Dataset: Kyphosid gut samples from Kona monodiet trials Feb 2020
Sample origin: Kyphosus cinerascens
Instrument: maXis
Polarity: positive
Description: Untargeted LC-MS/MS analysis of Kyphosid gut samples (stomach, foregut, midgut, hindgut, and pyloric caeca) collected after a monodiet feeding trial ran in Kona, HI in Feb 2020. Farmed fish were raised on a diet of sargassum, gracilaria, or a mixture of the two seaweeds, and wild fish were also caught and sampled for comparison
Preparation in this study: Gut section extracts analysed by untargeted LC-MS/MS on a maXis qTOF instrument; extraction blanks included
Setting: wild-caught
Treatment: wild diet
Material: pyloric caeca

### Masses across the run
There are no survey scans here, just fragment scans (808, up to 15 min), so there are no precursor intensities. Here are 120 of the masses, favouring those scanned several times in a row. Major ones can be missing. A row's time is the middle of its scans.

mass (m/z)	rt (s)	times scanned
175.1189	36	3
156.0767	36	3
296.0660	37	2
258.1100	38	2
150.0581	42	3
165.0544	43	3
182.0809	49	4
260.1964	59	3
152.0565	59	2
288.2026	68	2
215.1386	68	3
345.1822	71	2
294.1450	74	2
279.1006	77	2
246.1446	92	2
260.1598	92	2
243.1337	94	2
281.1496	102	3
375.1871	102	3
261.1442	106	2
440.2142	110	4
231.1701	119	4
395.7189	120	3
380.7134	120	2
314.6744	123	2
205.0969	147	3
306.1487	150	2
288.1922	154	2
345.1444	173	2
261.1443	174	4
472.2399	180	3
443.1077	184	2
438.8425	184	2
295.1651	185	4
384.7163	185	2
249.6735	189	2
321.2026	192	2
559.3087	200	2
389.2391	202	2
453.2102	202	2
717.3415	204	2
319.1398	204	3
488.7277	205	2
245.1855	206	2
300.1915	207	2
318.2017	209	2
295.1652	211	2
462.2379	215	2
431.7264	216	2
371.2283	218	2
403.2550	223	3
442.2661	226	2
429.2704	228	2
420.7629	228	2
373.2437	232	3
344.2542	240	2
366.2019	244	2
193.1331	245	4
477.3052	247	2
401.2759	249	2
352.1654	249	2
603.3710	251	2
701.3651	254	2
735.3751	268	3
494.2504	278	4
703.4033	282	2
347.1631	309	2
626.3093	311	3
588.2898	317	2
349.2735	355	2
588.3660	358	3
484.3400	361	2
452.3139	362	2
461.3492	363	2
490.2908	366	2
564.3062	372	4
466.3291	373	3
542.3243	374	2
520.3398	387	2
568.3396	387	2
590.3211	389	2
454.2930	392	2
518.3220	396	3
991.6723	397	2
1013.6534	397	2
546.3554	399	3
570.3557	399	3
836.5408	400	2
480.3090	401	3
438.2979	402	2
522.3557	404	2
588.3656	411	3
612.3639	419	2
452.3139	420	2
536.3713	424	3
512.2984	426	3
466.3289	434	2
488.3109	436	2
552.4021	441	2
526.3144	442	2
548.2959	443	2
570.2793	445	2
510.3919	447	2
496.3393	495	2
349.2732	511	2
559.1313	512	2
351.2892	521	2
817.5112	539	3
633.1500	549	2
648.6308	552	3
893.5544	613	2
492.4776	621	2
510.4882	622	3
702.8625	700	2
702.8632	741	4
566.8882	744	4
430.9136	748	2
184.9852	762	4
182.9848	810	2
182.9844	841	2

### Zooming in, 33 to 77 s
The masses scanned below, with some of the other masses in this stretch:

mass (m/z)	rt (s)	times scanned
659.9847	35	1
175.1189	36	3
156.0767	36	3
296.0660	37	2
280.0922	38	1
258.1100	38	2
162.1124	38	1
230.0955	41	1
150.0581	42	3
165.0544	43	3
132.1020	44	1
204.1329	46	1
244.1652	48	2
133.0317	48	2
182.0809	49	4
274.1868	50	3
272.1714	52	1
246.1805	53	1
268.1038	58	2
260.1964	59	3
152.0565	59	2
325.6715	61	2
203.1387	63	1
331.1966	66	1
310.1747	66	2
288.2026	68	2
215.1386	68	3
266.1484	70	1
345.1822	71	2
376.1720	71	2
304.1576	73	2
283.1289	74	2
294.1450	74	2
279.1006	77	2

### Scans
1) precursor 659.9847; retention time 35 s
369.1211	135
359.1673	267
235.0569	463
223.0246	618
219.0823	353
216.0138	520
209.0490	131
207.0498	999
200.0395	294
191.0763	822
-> Likely inorganic or metal-containing ion. This scan alone may not settle the call. Estimated probability 0.78.

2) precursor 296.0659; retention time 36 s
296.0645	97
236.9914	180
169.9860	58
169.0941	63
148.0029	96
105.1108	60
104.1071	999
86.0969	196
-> Likely Glycero-3-phosphocholine, C[N+](C)(C)CCOP(=O)([O-])OCC(O)CO (C8H20NO6P, [M+K]+). Estimated probability 0.89. Likely class: Glycerophospholipids. This scan alone may not settle the call.
Structure candidates for C8H20NO6P [M+K]+, most likely first:
- 0.89 Glycero-3-phosphocholine, C[N+](C)(C)CCOP(=O)([O-])OCC(O)CO
- 0.11 something else

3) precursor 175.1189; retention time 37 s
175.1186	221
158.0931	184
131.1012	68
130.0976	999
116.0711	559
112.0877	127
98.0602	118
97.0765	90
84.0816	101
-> The ion is C6H15N4O2+. Estimated probability 1.00. Likely class: Carboxylic acids and derivatives.

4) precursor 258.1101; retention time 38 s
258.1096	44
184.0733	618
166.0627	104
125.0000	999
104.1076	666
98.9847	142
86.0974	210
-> Elutes with scan 2, and together they fit one molecule, C8H20NO6P, as [M+K]+ there and [M+H]+ here. [M+H]+, C8H20NO6P, C[N+](C)(C)CCOP(=O)([O-])OCC(O)CO, Glycero-3-phosphocholine [level 2]. Compound class: Lipids and lipid-like molecules > Glycerophospholipids.

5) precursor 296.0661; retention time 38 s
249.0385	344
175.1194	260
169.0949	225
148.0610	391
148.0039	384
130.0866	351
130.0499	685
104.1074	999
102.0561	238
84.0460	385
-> The ion is C8H20KNO6P+. This scan alone may not settle the call.

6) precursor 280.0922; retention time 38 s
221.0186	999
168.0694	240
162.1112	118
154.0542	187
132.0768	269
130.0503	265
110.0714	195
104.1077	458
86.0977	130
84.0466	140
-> Elutes with scan 2, and the two masses fit one molecule, C8H20NO6P, as [M+K]+ there and [M+Na]+ here. Tentatively Glycero-3-phosphocholine, C[N+](C)(C)CCOP(=O)([O-])OCC(O)CO (C8H20NO6P, [M+Na]+). Estimated probability 0.58. Likely class: Glycerophospholipids.
Structure candidates for C8H20NO6P [M+Na]+, most likely first:
- 0.58 Glycero-3-phosphocholine, C[N+](C)(C)CCOP(=O)([O-])OCC(O)CO
- 0.09 beta-glycerylphosphocholine, C[N+](C)(C)CCOP(=O)([O-])OC(CO)CO
- 0.33 something else

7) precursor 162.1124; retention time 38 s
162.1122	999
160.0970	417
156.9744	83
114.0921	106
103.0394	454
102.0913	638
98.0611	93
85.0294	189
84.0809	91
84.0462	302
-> The ion is C7H16NO3+. This scan alone may not settle the call. Estimated probability 0.98.

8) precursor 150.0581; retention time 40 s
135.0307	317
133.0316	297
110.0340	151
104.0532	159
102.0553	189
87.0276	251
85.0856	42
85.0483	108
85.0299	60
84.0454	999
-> The ion is C5H12NO2S+. This scan alone may not settle the call. Estimated probability 0.96.

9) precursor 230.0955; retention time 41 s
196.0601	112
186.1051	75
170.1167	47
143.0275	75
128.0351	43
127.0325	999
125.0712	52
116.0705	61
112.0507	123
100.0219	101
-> The ion is C9H16N3O2S+. Estimated probability 1.00. Likely class: Carboxylic acids and derivatives.

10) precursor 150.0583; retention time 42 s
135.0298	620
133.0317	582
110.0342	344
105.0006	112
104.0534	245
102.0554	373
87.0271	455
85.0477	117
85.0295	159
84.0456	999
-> The ion is C5H12NO2S+. This scan alone may not settle the call.

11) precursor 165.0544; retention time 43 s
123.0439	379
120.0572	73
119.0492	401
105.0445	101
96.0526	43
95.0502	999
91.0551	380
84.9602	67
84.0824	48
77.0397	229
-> The ion is C9H9O3+. This ion alone may not settle the call. Estimated probability 0.95.

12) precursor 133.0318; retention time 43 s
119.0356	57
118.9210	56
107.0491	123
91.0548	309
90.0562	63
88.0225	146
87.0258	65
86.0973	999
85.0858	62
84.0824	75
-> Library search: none. No formula scored well.

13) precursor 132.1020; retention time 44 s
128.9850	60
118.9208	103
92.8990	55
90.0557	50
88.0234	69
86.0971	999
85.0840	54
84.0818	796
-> Tentative composition C6H14NO2+. The call may need more than this one scan. Estimated probability 0.82.
Structure candidates for C6H13NO2 [M+H]+, most likely first:
- 0.09 Leucine, CC(C)CC(N)C(=O)O
- 0.03 Norleucine, CCCCC(N)C(=O)O
- 0.03 Isoleucine, CCC(C)C(N)C(=O)O
- 0.85 something else

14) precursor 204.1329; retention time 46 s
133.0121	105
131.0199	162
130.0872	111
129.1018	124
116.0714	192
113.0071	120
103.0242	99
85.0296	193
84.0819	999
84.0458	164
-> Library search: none. No formula scored well.

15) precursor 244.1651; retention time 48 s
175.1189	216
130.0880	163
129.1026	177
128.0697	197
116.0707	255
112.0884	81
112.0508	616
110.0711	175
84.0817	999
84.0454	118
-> Likely formula C11H21N3O3 ([M+H]+, ion C11H22N3O3+). Estimated probability 0.90. Likely class: Carboxylic acids and derivatives.

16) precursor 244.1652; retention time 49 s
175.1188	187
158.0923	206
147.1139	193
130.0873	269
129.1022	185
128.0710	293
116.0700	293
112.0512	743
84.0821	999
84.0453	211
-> Likely formula C11H21N3O3 ([M+H]+, ion C11H22N3O3+). Estimated probability 0.90. Likely class: Carboxylic acids and derivatives.

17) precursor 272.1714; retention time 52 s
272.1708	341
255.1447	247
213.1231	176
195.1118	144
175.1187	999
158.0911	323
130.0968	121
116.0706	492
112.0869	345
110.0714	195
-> Likely formula C11H21N5O3 ([M+H]+, ion C11H22N5O3+). Estimated probability 0.95. Likely class: Carboxylic acids and derivatives.
Structure candidates for C11H21N5O3 [M+H]+, most likely first:
- 0.21 NC(N)=NCCCC(N)C(=O)N1CCCC1C(=O)O
- 0.06 Prolylarginine, N=C(N)NCCCC(NC(=O)C1CCCN1)C(=O)O
- 0.73 something else

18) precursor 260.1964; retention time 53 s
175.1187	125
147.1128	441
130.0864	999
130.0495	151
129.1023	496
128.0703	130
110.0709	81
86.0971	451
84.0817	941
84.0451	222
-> Likely formula C12H25N3O3 ([M+H]+, ion C12H26N3O3+). Estimated probability 0.93. Likely class: Carboxylic acids and derivatives.
Structure candidates for C12H25N3O3 [M+H]+, most likely first:
- 0.20 isoleucyl-lysine, CCC(C)C(N)C(=O)NC(CCCCN)C(=O)O
- 0.12 leucyllysine, CC(C)CC(N)C(=O)NC(CCCCN)C(=O)O
- 0.68 something else

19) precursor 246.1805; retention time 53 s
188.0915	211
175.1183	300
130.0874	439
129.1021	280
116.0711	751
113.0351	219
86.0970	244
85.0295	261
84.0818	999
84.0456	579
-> Likely formula C11H23N3O3 ([M+H]+, ion C11H24N3O3+). Estimated probability 0.76. Likely class: Carboxylic acids and derivatives.
Structure candidates for C11H23N3O3 [M+H]+, most likely first:
- 0.34 Valyllysine, CC(C)C(N)C(=O)NC(CCCCN)C(=O)O
- 0.17 Lysylvaline, CC(C)C(NC(=O)C(N)CCCCN)C(=O)O
- 0.49 something else

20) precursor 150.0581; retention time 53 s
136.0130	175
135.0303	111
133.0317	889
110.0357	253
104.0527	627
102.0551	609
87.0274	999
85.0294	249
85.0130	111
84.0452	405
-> The ion is C5H12NO2S+. Estimated probability 0.96. Likely class: Carboxylic acids and derivatives. This scan alone may not settle the call.

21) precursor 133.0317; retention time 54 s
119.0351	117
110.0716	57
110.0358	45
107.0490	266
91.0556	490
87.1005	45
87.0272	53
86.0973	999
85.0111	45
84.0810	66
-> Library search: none. No formula scored well.

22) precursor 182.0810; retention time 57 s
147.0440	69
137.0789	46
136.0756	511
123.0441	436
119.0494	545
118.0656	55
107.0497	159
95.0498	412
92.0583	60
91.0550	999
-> [M+H]+ of Tyrosine (C9H11NO3); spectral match. NC(Cc1ccc(O)cc1)C(=O)O. Belongs to Organic acids and derivatives > Carboxylic acids and derivatives.

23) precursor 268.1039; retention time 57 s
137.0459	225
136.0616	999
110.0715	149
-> Adenosine, Nc1ncnc2c1ncn2C1OC(CO)C(O)C1O; C10H13N5O4, [M+H]+. No standard was run. Estimated probability 0.91. Likely class: Purine nucleosides.
Structure candidates for C10H13N5O4 [M+H]+, most likely first:
- 0.91 Adenosine, Nc1ncnc2c1ncn2C1OC(CO)C(O)C1O
- 0.09 something else

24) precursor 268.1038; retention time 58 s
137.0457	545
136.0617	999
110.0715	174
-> Adenosine, Nc1ncnc2c1ncn2C1OC(CO)C(O)C1O; C10H13N5O4, [M+H]+. No standard was run. Estimated probability 0.90. Likely class: Purine nucleosides.
Structure candidates for C10H13N5O4 [M+H]+, most likely first:
- 0.90 Adenosine, Nc1ncnc2c1ncn2C1OC(CO)C(O)C1O
- 0.10 something else

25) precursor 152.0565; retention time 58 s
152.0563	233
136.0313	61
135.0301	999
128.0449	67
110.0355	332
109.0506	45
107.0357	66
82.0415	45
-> C5H5N5O, seen as [M+H]+. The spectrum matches guanine, Nc1nc(=O)c2[nH]cnc2[nH]1 (MSI level 2). Could also be Isoguanine (Nc1nc(=O)[nH]c2nc[nH]c12). Class: Organoheterocyclic compounds > Imidazopyrimidines.

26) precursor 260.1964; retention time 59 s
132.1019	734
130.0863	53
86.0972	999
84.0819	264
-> The ion is C12H26N3O3+. Estimated probability 0.96. Likely class: Carboxylic acids and derivatives.

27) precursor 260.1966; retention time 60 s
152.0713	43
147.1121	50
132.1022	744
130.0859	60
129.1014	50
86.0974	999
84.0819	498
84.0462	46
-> The ion is C12H26N3O3+. Estimated probability 0.95. Likely class: Carboxylic acids and derivatives. This scan alone may not settle the call.

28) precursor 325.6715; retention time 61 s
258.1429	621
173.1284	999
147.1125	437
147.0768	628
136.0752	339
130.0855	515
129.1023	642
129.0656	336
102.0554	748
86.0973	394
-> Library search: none. No formula scored well. By mass alone: 102.0554 C4H8NO2+.

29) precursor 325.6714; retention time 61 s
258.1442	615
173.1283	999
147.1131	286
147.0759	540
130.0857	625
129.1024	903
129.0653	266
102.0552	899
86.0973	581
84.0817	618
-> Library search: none. No formula scored well. By mass alone: 102.0552 C4H8NO2+.

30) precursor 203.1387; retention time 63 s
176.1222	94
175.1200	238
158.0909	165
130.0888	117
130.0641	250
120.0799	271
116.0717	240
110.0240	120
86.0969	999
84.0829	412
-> Likely formula C9H18N2O3 ([M+H]+, ion C9H19N2O3+). Estimated probability 0.93. Likely class: Carboxylic acids and derivatives. This scan alone may not settle the call.
Structure candidates for C9H18N2O3 [M+H]+, most likely first:
- 0.22 Ala-Ile, CCC(C)C(NC(=O)C(C)N)C(=O)O
- 0.04 Ala-Leu, CC(C)CC(NC(=O)C(C)N)C(=O)O
- 0.74 something else

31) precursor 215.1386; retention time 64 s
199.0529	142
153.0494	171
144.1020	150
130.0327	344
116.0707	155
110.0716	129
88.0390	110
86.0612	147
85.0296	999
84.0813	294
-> The ion is C10H19N2O3+. May be an in-source fragment.

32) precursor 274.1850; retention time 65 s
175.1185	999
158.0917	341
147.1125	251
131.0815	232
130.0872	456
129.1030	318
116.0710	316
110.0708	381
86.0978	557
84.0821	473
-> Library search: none. No formula scored well. By mass alone: 147.1125 C6H15N2O2+, 116.0710 C5H10NO2+, 110.0708 C5H8N3+.

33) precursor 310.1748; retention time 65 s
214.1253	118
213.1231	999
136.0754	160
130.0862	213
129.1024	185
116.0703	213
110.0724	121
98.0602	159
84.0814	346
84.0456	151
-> Tentatively Pro-Pro-Pro, O=C(O)C1CCCN1C(=O)C1CCCN1C(=O)C1CCCN1 or a related isomer (C15H23N3O4, [M+H]+). Estimated probability 0.50.

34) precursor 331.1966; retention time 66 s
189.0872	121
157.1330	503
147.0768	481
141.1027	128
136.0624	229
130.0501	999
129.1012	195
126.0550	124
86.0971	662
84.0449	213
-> Tentative composition C14H27N4O5+. Estimated probability 0.69.

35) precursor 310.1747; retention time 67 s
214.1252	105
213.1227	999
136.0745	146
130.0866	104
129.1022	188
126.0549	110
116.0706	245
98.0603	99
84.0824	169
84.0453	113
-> Tentatively Pro-Pro-Pro, O=C(O)C1CCCN1C(=O)C1CCCN1C(=O)C1CCCN1 or a related isomer (C15H23N3O4, [M+H]+). Estimated probability 0.51.

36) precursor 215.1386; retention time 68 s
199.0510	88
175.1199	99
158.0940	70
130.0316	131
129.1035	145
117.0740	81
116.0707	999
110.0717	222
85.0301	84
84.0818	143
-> The ion is C10H19N2O3+. May be an in-source fragment. Estimated probability 0.95.

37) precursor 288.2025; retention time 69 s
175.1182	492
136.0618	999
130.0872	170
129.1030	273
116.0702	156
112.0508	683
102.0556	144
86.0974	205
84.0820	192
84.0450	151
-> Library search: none. No formula scored well. By mass alone: 112.0508 C4H6N3O+, 84.0450 C4H6NO+.

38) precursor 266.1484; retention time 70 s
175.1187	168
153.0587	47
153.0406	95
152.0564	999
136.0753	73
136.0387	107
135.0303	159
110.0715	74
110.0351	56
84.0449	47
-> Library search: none. No formula scored well. By mass alone: 110.0715 C5H8N3+, 110.0351 C4H4N3O+.

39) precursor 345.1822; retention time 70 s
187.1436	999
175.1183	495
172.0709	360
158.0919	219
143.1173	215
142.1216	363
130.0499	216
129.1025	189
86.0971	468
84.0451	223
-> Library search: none. No formula scored well. By mass alone: 130.0499 C5H8NO3+, 86.0971 C5H12N+, 84.0451 C4H6NO+.

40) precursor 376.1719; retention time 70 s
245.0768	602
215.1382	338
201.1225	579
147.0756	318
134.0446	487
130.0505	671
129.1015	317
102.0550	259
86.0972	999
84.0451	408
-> Tentative composition C15H26N3O8+. Estimated probability 0.56.
Structure candidates for C15H25N3O8 [M+H]+, most likely first:
- 0.23 Leu-Asp-Glu, CC(C)CC(N)C(=O)NC(CC(=O)O)C(=O)NC(CCC(=O)O)C(=O)O
- 0.06 Leu-Glu-Asp, CC(C)CC(N)C(=O)NC(CCC(=O)O)C(=O)NC(CC(=O)O)C(=O)O
- 0.04 Ile-Glu-Asp, CCC(C)C(N)C(=O)NC(CCC(=O)O)C(=O)NC(CC(=O)O)C(=O)O
- 0.04 Ile-Asp-Glu, CCC(C)C(N)C(=O)NC(CC(=O)O)C(=O)NC(CCC(=O)O)C(=O)O
- 0.04 Asp-Ile-Glu, CCC(C)C(NC(=O)C(N)CC(=O)O)C(=O)NC(CCC(=O)O)C(=O)O
- 0.59 something else

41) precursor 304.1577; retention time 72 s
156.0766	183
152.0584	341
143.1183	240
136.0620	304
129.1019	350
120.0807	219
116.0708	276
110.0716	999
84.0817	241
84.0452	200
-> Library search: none. No formula scored well. By mass alone: 136.0620 C5H6N5+, 116.0708 C5H10NO2+, 110.0716 C5H8N3+, 84.0452 C4H6NO+.

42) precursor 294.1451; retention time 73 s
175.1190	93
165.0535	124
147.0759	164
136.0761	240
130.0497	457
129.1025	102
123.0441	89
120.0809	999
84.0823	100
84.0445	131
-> [M+H]+ of C14H19N3O4. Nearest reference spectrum Phe-Gln, NC(=O)CCC(NC(=O)C(N)Cc1ccccc1)C(=O)O; the fit is partial, so an isomer is as likely. Compound class: Organic acids and derivatives > Carboxylic acids and derivatives.

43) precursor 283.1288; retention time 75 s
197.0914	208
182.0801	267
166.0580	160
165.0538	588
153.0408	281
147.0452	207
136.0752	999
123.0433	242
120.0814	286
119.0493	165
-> Likely formula C13H18N2O5 ([M+H]+, ion C13H19N2O5+). This scan alone may not settle the call. Estimated probability 0.75.
Structure candidates for C13H18N2O5 [M+H]+, most likely first:
- 0.30 Thr-Tyr, CC(O)C(N)C(=O)NC(Cc1ccc(O)cc1)C(=O)O
- 0.70 something else

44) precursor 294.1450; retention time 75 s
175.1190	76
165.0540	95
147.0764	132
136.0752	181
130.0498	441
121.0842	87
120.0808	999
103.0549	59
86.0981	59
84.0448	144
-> [M+H]+ of C14H19N3O4. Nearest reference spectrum Phe-Gln, NC(=O)CCC(NC(=O)C(N)Cc1ccccc1)C(=O)O; the fit is partial, so an isomer is as likely. Class: Organic acids and derivatives > Carboxylic acids and derivatives.

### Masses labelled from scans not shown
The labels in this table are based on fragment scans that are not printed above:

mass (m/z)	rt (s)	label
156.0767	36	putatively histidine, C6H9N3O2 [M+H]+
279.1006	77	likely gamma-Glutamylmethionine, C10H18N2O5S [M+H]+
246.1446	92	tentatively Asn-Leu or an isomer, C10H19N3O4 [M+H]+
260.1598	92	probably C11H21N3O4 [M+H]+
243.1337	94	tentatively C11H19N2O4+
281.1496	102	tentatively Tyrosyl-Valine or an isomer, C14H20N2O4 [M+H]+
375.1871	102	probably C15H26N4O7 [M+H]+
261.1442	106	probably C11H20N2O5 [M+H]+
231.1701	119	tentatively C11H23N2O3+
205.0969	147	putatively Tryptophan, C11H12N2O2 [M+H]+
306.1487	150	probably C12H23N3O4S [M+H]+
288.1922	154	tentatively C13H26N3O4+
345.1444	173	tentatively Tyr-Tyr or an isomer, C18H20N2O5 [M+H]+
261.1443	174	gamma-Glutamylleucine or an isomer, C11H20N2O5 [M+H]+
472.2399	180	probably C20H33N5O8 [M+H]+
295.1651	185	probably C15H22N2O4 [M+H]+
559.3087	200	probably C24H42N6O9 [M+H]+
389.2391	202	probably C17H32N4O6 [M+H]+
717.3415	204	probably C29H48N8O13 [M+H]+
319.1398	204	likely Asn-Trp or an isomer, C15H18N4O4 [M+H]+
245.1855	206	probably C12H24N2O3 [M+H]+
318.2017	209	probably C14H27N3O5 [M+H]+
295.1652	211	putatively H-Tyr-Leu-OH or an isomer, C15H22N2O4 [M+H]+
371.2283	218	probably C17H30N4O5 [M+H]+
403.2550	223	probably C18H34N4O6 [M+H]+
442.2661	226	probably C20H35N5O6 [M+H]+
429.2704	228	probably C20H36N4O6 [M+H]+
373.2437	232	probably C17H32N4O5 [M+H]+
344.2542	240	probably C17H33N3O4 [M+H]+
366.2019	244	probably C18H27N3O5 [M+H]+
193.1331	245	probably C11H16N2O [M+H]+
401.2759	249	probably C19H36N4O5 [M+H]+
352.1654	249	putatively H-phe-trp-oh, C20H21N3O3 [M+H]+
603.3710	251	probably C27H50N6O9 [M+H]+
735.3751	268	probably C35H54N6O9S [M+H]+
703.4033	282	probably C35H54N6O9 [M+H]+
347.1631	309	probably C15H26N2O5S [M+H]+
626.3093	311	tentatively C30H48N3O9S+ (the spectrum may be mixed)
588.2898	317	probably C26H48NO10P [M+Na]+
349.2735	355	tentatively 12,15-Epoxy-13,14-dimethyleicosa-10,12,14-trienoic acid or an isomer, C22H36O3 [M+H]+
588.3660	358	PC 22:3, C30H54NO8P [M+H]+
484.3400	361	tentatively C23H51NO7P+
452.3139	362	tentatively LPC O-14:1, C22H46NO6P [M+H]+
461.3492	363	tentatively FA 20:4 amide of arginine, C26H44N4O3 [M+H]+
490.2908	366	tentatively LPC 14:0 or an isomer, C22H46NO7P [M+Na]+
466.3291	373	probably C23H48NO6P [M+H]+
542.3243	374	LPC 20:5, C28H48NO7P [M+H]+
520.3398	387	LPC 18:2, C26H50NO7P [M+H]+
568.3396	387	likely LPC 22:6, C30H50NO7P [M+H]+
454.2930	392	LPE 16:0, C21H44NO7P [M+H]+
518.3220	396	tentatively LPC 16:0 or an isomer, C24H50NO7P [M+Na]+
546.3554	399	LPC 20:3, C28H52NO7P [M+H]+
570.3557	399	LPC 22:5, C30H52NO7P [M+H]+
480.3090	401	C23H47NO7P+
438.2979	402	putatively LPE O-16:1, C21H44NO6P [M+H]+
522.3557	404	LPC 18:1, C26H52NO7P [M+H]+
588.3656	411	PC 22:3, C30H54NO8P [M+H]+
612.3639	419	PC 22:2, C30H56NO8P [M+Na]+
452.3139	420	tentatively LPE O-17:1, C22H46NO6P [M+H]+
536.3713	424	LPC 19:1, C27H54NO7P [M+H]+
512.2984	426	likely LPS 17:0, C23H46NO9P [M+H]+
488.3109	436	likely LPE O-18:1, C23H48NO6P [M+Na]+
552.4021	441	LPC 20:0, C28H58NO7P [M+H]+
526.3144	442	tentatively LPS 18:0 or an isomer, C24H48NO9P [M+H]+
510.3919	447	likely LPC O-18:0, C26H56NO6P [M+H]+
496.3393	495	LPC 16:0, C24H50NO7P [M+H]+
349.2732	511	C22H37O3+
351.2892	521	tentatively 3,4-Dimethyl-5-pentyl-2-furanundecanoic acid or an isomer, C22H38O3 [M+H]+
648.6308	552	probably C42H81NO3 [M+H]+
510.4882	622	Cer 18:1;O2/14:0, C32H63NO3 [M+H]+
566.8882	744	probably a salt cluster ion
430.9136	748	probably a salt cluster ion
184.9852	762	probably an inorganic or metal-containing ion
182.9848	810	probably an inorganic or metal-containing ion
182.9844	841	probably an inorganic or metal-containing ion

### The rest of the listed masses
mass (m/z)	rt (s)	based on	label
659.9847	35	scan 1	probably an inorganic or metal-containing ion
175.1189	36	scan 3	C6H15N4O2+
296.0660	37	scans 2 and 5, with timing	probably [M+K]+ of the molecule that gives 258.1100 (putatively Glycero-3-phosphocholine)
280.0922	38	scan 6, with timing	probably [M+Na]+ of the molecule that gives 258.1100 (putatively Glycero-3-phosphocholine)
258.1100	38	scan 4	putatively Glycero-3-phosphocholine, C8H20NO6P [M+H]+
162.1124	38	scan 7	probably C7H16NO3+
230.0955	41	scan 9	C9H16N3O2S+
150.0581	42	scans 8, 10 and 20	probably C5H12NO2S+
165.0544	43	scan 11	probably C9H9O3+
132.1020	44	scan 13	tentatively C6H14NO2+
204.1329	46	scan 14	unknown
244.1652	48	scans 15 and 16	probably C11H21N3O3 [M+H]+
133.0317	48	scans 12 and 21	unknown
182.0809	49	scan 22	putatively Tyrosine, C9H11NO3 [M+H]+
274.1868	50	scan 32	unknown
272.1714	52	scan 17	probably C11H21N5O3 [M+H]+
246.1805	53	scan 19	probably C11H23N3O3 [M+H]+
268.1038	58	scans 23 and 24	Adenosine, C10H13N5O4 [M+H]+
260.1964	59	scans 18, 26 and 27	probably C12H25N3O3 [M+H]+
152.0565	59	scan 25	putatively guanine or an isomer, C5H5N5O [M+H]+
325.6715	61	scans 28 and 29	unknown
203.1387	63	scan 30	probably C9H18N2O3 [M+H]+
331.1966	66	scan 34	tentatively C14H27N4O5+
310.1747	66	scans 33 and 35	tentatively Pro-Pro-Pro or an isomer, C15H23N3O4 [M+H]+
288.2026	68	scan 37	unknown
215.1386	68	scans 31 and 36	probably C10H19N2O3+
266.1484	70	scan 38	unknown
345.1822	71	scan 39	unknown
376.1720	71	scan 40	tentatively C15H26N3O8+
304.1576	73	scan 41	unknown
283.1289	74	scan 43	probably C13H18N2O5 [M+H]+
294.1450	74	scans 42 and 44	tentatively Phe-Gln or an isomer, C14H19N3O4 [M+H]+
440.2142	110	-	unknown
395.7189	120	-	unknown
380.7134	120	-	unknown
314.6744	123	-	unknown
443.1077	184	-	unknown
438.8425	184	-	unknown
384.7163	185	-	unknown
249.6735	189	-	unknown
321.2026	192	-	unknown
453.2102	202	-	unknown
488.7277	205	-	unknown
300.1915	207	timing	probably [M+H-H2O]+ of the molecule that gives 318.2017 (C14H27N3O5)
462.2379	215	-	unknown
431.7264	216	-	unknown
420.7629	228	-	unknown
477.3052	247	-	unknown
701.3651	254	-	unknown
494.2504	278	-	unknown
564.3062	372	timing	probably [M+Na]+ of the molecule that gives 542.3243 (LPC 20:5)
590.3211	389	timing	probably [M+Na]+ of the molecule that gives 568.3396 (likely LPC 22:6)
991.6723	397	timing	probably [2M+H]+ of the molecule that gives 518.3220 (tentatively LPC 16:0 or an isomer)
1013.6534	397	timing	probably [2M+Na]+ of the molecule that gives 518.3220 (tentatively LPC 16:0 or an isomer)
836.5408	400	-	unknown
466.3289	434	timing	probably [M+H]+ of the molecule that gives 488.3109 (likely LPE O-18:1)
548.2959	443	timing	probably [M+Na]+ of the molecule that gives 526.3144 (tentatively LPS 18:0 or an isomer)
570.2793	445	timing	probably [M+2Na-H]+ of the molecule that gives 526.3144 (tentatively LPS 18:0 or an isomer)
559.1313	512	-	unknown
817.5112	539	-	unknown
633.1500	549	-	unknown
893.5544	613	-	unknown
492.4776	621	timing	probably [M+H-H2O]+ of the molecule that gives 510.4882 (Cer 18:1;O2/14:0)
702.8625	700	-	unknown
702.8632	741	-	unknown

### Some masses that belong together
- At 38 s, 3 masses probably come from one molecule, putatively Glycero-3-phosphocholine (C8H20NO6P): 258.1100 [M+H]+, 280.0922 [M+Na]+ and 296.0660 [M+K]+.
- At 209 s, 2 masses probably come from one molecule, C14H27N3O5: 318.2017 [M+H]+ and 300.1915 [M+H-H2O]+.
- At 374 s, 2 masses probably come from one molecule, LPC 20:5 (C28H48NO7P): 542.3243 [M+H]+ and 564.3062 [M+Na]+.
- At 387 s, 2 masses probably come from one molecule, likely LPC 22:6 (C30H50NO7P): 568.3396 [M+H]+ and 590.3211 [M+Na]+.
- At 396 s, 3 masses probably come from one molecule, tentatively LPC 16:0 or an isomer (C24H50NO7P): 518.3220 [M+Na]+, 991.6723 [2M+H]+ and 1013.6534 [2M+Na]+.
- At 436 s, 2 masses probably come from one molecule, likely LPE O-18:1 (C23H48NO6P): 488.3109 [M+Na]+ and 466.3289 [M+H]+.
- At 442 s, 3 masses probably come from one molecule, tentatively LPS 18:0 or an isomer (C24H48NO9P): 526.3144 [M+H]+, 548.2959 [M+Na]+ and 570.2793 [M+2Na-H]+.
- At 622 s, 2 masses probably come from one molecule, Cer 18:1;O2/14:0 (C32H63NO3): 510.4882 [M+H]+ and 492.4776 [M+H-H2O]+.